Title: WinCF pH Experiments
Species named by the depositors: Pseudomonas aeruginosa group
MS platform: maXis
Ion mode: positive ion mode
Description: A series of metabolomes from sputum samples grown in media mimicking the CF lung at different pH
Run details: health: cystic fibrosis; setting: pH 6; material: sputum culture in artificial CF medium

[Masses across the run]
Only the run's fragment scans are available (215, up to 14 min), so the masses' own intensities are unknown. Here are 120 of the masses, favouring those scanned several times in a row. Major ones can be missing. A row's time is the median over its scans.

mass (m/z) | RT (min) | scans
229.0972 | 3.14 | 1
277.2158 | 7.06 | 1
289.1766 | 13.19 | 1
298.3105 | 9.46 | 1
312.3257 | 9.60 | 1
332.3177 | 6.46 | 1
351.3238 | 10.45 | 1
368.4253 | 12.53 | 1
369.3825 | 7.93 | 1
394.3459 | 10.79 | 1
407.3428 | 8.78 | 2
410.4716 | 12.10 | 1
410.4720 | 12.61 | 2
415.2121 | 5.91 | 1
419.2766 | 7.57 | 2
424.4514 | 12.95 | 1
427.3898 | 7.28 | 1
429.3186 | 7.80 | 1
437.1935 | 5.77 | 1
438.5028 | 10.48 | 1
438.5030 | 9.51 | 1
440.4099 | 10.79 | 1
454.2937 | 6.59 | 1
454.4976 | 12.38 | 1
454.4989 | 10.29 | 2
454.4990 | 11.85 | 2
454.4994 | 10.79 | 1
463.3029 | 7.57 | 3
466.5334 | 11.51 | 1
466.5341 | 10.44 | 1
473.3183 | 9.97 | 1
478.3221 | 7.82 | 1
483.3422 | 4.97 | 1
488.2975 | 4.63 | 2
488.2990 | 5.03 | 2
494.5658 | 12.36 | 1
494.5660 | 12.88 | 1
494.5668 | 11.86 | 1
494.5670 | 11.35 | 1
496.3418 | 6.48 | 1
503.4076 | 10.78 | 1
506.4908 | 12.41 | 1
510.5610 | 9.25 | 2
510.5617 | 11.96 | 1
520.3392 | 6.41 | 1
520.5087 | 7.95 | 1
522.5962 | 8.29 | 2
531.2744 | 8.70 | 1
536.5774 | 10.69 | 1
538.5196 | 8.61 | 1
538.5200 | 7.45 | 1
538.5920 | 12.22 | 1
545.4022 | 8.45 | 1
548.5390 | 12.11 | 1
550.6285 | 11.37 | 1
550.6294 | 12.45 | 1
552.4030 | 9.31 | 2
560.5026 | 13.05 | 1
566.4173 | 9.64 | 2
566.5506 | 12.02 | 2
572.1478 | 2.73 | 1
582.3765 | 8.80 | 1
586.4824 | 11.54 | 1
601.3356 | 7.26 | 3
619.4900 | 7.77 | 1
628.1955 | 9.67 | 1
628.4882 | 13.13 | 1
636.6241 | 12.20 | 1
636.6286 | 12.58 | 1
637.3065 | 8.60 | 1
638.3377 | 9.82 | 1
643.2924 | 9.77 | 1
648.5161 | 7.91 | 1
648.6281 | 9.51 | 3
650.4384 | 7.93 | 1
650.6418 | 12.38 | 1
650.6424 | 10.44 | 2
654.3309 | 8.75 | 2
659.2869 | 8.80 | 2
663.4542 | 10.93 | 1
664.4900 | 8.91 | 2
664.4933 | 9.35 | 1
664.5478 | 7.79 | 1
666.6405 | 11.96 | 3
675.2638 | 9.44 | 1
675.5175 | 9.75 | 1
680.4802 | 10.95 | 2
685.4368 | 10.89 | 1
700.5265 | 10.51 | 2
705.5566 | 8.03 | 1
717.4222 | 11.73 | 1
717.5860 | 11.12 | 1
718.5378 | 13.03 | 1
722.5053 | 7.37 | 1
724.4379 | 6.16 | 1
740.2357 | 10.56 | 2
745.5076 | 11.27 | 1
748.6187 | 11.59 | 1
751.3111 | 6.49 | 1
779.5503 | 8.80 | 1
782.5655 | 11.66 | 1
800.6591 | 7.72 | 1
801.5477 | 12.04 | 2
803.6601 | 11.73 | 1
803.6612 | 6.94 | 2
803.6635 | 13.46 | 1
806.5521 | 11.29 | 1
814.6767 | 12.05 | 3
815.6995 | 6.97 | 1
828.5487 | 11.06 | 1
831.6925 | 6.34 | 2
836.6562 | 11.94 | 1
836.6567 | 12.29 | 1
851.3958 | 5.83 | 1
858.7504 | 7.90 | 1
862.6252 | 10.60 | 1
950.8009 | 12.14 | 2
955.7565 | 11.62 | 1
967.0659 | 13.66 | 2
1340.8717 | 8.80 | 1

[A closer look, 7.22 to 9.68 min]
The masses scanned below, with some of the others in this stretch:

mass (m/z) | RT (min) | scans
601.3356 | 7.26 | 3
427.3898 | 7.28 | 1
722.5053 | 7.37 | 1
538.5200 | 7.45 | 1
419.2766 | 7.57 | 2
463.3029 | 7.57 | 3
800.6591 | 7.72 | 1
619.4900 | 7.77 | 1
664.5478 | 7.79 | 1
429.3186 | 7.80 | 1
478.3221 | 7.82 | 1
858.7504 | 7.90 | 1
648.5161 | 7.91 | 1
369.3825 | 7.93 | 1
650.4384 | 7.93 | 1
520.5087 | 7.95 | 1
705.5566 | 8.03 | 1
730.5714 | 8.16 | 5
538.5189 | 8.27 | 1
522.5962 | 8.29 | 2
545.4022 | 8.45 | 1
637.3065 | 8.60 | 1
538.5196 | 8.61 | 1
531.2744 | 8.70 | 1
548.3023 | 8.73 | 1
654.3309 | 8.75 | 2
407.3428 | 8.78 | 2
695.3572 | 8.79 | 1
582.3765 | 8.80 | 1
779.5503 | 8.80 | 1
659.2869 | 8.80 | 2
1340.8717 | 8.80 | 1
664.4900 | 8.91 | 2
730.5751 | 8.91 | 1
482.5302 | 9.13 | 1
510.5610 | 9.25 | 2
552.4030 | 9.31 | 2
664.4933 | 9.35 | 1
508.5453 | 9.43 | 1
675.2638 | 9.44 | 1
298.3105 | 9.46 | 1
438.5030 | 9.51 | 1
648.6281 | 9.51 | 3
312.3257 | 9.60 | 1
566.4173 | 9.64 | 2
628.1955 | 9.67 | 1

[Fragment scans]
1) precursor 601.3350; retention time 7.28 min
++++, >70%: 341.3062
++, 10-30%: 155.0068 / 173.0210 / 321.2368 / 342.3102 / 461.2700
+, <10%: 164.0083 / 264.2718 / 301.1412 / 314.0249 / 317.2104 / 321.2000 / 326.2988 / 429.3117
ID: A weak lead: LPI 18:0, C27H53O12P, [M+H]+.
Fragment ions: 173.0210 C3H10O6P+; 317.2104 C20H29O3+; 341.3062 C21H41O3+; 429.3117 C24H46O4P+

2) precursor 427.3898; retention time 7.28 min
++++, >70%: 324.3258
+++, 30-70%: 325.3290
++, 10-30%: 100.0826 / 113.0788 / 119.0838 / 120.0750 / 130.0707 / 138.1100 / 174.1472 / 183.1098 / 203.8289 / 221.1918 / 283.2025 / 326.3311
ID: Best ion formula, uncertain: C25H51N2O3+. This scan alone may not settle the call. Some main peaks are unassigned, so the spectrum may be mixed.

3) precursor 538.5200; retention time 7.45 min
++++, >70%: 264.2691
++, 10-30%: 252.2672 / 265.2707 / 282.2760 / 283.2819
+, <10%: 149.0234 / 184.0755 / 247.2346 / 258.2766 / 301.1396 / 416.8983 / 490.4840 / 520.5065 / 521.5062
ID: A weak lead: Cer 34:1;O2, C34H67NO3, [M+H]+. This scan alone may not settle the call.
Fragment ions: 252.2672 C17H34N+; 264.2691 C18H34N+

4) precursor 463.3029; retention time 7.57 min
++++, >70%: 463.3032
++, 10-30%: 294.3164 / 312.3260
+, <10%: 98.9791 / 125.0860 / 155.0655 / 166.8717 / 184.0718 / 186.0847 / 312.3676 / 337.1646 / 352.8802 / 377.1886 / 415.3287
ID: Formula: undetermined. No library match.

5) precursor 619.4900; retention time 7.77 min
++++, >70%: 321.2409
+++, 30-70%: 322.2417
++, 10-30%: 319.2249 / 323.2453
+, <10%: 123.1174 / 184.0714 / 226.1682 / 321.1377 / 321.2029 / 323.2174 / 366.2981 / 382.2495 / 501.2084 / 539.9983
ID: Best ion formula, uncertain: C38H67O6+. This scan alone may not settle the call.
Fragment ions: 123.1174 C9H15+; 319.2249 C20H31O3+; 321.2409 C20H33O3+

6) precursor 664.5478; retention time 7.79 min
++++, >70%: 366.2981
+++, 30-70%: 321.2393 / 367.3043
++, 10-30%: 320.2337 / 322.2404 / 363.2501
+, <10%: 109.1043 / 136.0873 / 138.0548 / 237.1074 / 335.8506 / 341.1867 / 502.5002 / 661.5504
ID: Best ion formula, uncertain: C40H74NO6+. This scan alone may not settle the call.

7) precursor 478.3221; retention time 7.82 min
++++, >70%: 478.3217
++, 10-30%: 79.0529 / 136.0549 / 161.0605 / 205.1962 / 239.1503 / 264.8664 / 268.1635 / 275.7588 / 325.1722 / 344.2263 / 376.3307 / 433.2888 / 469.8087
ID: Best ion formula, uncertain: C33H40N3+. This scan alone may not settle the call. Some main peaks are unassigned, so the spectrum may be mixed.

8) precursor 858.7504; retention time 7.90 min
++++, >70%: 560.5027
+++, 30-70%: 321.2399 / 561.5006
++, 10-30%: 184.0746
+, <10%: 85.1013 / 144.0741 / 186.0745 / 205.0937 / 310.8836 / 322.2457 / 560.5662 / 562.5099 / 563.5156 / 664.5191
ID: Best ion formula, uncertain: C54H100NO6+. This scan alone may not settle the call.
Fragment ions: 85.1013 C6H13+; 321.2399 C20H33O3+; 560.5027 C36H66NO3+

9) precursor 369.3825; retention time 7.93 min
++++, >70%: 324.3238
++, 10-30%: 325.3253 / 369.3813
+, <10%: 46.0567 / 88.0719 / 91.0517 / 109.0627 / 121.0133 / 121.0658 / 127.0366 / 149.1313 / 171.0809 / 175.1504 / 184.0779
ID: Best ion formula, uncertain: C23H49N2O+. This scan alone may not settle the call.
Fragment ions: 149.1313 C11H17+; 324.3238 C21H42NO+; 369.3813 C23H49N2O+ precursor
Ranked candidates for C23H48N2O [M+H]+: Stearamidopropyl dimethylamine, CCCCCCCCCCCCCCCCCC(=O)NCCCN(C)C (0.24); N-[3-(dimethylamino)propyl]-16-methylheptadecanamide, CC(C)CCCCCCCCCCCCCCC(=O)NCCCN(C)C (0.07); something else (0.69)

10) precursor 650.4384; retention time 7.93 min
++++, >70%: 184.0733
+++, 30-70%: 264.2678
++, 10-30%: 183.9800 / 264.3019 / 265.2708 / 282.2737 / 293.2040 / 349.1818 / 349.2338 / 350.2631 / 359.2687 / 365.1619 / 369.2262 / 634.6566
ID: Likely the lipid PC 25:1;O (C33H64NO9P, [M+H]+).
Fragment ions: 264.2678 C18H34N+; 359.2687 C20H40O3P+; 369.2262 C20H33O6+

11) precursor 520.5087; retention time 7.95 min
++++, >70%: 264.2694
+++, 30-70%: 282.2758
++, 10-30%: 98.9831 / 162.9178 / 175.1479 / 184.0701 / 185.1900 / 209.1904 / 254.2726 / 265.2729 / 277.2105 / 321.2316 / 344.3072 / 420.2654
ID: Lipid: Cer 18:1;O2/16:0 (C34H67NO3, [M+H-H2O]+). Double-bond positions are not determined.
Fragment ions: 175.1479 C13H19+; 185.1900 C12H25O+; 209.1904 C14H25O+; 264.2694 C18H34N+

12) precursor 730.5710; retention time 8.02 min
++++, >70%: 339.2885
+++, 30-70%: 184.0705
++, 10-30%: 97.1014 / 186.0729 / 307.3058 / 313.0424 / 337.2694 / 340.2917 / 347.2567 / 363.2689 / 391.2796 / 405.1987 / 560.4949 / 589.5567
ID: Best ion formula, uncertain: C41H81NO7P+.

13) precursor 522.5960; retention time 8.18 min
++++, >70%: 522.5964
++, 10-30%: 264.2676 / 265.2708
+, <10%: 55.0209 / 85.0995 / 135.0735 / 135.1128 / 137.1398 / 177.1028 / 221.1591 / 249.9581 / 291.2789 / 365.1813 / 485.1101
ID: Best ion formula, uncertain: C36H76N+.

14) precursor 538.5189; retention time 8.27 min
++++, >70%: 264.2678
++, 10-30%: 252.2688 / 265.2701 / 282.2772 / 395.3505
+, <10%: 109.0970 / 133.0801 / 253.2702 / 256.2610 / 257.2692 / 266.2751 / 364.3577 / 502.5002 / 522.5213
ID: The fragments point to ceramide: Cer 18:1;O2/16:0, C34H67NO3, [M+H]+. Double-bond positions are not determined.
Fragment ions: 252.2688 C17H34N+; 264.2678 C18H34N+; 282.2772 C18H36NO+; 395.3505 C25H47O3+; 502.5002 C34H64NO+

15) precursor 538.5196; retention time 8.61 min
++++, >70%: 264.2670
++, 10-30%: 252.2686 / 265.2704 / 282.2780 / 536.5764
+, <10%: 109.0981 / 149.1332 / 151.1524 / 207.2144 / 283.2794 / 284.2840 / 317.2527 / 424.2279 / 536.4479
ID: Fragments are those of a ceramide. Mass fits Cer 18:1;O2/16:0, C34H67NO3, as [M+H]+.
Fragment ions: 149.1332 C11H17+; 252.2686 C17H34N+; 264.2670 C18H34N+; 282.2780 C18H36NO+

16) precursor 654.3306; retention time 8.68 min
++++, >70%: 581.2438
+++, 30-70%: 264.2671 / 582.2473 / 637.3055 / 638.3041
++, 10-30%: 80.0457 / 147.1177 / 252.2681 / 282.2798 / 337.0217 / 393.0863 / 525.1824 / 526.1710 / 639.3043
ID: Best ion formula, uncertain: C33H54NO8P2+. The call may need more than this one scan.
Fragment ions: 252.2681 C17H34N+; 264.2671 C18H34N+; 282.2798 C18H36NO+; 393.0863 C15H23O8P2+; 525.1824 C25H35O8P2+; 581.2438 C29H43O8P2+; 637.3055 C33H51O8P2+; 638.3041 C32H50NO8P2+; 639.3043 C32H51NO8P2+•

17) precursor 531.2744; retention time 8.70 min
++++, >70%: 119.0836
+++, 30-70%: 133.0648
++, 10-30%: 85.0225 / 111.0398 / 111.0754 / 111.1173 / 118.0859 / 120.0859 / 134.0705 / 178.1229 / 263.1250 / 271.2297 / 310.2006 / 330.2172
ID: Low-mass fragments fit 118.0859 C5H12NO2+, 111.1173 C8H15+. Formula: undetermined. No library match.

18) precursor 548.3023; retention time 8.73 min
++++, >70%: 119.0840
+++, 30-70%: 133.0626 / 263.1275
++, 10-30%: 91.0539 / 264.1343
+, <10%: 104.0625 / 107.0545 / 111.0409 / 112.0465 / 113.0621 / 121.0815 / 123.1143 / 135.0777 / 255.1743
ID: Low-mass fragments fit 91.0539 C7H7+. Commonly read as 91.0539 (benzyl or tropylium), though other structures fit. Formula: undetermined. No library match.

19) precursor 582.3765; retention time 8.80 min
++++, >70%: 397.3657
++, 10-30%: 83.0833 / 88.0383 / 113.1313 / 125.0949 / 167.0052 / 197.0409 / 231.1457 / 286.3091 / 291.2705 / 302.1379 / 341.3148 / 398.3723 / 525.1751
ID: A weak lead: PS O-22:0, C28H56NO9P, [M+H]+.

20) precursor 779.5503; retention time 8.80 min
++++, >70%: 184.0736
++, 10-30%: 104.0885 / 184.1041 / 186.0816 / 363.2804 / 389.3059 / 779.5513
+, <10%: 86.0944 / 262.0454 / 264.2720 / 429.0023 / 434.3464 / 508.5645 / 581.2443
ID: Formula: undetermined. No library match.

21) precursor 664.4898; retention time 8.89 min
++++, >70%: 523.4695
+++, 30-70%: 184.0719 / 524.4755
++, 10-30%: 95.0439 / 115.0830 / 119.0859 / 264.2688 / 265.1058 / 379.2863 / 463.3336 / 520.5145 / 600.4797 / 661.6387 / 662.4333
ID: Best ion formula, uncertain: C35H71NO8P+.

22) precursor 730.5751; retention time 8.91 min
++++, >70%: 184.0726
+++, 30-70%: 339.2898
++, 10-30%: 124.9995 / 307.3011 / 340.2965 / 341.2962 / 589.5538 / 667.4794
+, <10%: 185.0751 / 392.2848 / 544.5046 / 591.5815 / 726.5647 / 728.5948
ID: Ion formula C41H81NO7P+; adduct and structure open. Class: Glycerophospholipids.
Fragment ions: 124.9995 C2H6O4P+; 307.3011 C21H39O+; 339.2898 C21H39O3+; 589.5538 C39H73O3+

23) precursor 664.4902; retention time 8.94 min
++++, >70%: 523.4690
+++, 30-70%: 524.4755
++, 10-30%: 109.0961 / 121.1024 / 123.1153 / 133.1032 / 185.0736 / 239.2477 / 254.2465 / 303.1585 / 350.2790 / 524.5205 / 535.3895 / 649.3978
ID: [M+H]+ of PE 30:0, C35H70NO8P (rule-based lipid annotation). Sum composition; the individual chains are not resolved.
Fragment ions: 254.2465 C16H32NO+; 303.1585 C18H23O4+; 350.2790 C22H38O3+•; 523.4690 C33H63O4+; 535.3895 C32H56O4P+

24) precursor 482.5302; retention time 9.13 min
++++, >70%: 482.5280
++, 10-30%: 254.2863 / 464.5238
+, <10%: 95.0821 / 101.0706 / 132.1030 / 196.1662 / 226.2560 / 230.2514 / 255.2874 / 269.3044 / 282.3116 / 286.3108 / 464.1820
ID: Ion formula C32H68NO+; adduct and structure open. This scan alone may not settle the call.

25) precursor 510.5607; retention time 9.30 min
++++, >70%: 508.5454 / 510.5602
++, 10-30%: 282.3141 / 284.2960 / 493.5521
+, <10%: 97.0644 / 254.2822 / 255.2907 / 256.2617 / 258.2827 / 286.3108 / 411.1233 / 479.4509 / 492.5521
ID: Best ion formula, uncertain: C34H72NO+.

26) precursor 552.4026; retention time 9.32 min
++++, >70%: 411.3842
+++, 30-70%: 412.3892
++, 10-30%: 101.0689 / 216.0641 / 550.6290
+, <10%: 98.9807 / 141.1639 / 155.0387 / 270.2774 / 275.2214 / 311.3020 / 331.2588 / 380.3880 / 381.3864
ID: Fragments are those of a lysophosphatidylethanolamine. Mass fits LPE 23:0, C28H58NO7P, as [M+H]+.
Fragment ions: 141.1639 C10H21+; 270.2774 C17H36NO+; 275.2214 C15H31O4+; 380.3880 C25H50NO+; 411.3842 C26H51O3+

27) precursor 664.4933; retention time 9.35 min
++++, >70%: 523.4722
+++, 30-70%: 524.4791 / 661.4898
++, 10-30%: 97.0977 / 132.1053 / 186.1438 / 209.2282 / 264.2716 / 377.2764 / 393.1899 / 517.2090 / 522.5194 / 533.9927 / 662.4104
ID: phosphatidylethanolamine; PE 30:0; C35H70NO8P; [M+H]+.
Fragment ions: 523.4722 C33H63O4+

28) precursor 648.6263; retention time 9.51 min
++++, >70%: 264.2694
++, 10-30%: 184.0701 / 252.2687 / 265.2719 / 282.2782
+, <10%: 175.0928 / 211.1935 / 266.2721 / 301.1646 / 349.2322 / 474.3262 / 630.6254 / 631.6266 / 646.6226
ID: The fragments point to ceramide: Cer 18:1;O2/24:1, C42H81NO3, [M+H]+.
Fragment ions: 252.2687 C17H34N+; 264.2694 C18H34N+; 282.2782 C18H36NO+

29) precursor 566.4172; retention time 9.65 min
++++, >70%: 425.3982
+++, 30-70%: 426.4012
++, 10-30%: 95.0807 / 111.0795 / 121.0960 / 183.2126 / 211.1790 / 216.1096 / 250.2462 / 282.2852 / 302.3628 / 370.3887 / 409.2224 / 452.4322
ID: Lipid: LPE 24:0 (C29H60NO7P, [M+H]+). The spectrum gives chain length, not branching or attachment site.
Fragment ions: 111.0795 C7H11O+; 425.3982 C27H53O3+

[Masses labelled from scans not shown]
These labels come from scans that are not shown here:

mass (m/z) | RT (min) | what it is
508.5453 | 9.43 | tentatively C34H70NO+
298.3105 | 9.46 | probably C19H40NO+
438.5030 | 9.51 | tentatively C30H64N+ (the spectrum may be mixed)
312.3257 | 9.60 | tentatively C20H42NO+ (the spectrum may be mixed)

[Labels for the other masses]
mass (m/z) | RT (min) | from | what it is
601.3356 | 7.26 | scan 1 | tentatively LPI 18:0, C27H53O12P [M+H]+
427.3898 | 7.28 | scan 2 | tentatively C25H51N2O3+ (the spectrum may be mixed)
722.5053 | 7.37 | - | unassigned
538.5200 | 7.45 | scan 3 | tentatively Cer 34:1;O2, C34H67NO3 [M+H]+
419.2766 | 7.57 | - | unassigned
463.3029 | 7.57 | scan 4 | unassigned
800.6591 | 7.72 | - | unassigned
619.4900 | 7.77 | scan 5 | tentatively C38H67O6+
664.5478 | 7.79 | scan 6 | tentatively C40H74NO6+
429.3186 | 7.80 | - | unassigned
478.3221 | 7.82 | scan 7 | tentatively C33H40N3+ (the spectrum may be mixed)
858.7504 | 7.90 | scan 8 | tentatively C54H100NO6+
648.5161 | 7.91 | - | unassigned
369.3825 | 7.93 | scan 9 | tentatively C23H49N2O+
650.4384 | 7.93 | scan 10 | likely PC 25:1;O, C33H64NO9P [M+H]+
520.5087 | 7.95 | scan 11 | Cer 18:1;O2/16:0, C34H67NO3 [M+H-H2O]+
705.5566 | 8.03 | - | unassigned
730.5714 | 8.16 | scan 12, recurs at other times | tentatively C41H81NO7P+ (perhaps background, or a peak's tail)
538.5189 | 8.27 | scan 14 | Cer 18:1;O2/16:0, C34H67NO3 [M+H]+
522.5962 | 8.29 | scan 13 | tentatively C36H76N+
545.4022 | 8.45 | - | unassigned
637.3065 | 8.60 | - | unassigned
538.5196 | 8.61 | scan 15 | Cer 18:1;O2/16:0, C34H67NO3 [M+H]+
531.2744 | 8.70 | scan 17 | unassigned
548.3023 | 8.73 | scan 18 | unassigned
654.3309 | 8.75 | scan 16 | tentatively C33H54NO8P2+
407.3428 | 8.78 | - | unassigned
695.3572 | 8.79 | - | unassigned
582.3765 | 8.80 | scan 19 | tentatively PS O-22:0, C28H56NO9P [M+H]+
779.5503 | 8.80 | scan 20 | unassigned
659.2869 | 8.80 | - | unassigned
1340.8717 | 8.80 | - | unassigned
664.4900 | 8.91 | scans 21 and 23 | PE 30:0, C35H70NO8P [M+H]+
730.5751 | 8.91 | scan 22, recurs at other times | C41H81NO7P+ (perhaps background, or a peak's tail)
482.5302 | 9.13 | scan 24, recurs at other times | probably C32H68NO+ (perhaps background, or a peak's tail)
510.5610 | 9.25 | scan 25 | tentatively C34H72NO+
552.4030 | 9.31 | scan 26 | LPE 23:0, C28H58NO7P [M+H]+
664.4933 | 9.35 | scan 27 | PE 30:0, C35H70NO8P [M+H]+
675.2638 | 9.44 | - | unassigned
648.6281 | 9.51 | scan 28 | Cer 18:1;O2/24:1, C42H81NO3 [M+H]+
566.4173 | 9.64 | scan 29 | LPE 24:0, C29H60NO7P [M+H]+
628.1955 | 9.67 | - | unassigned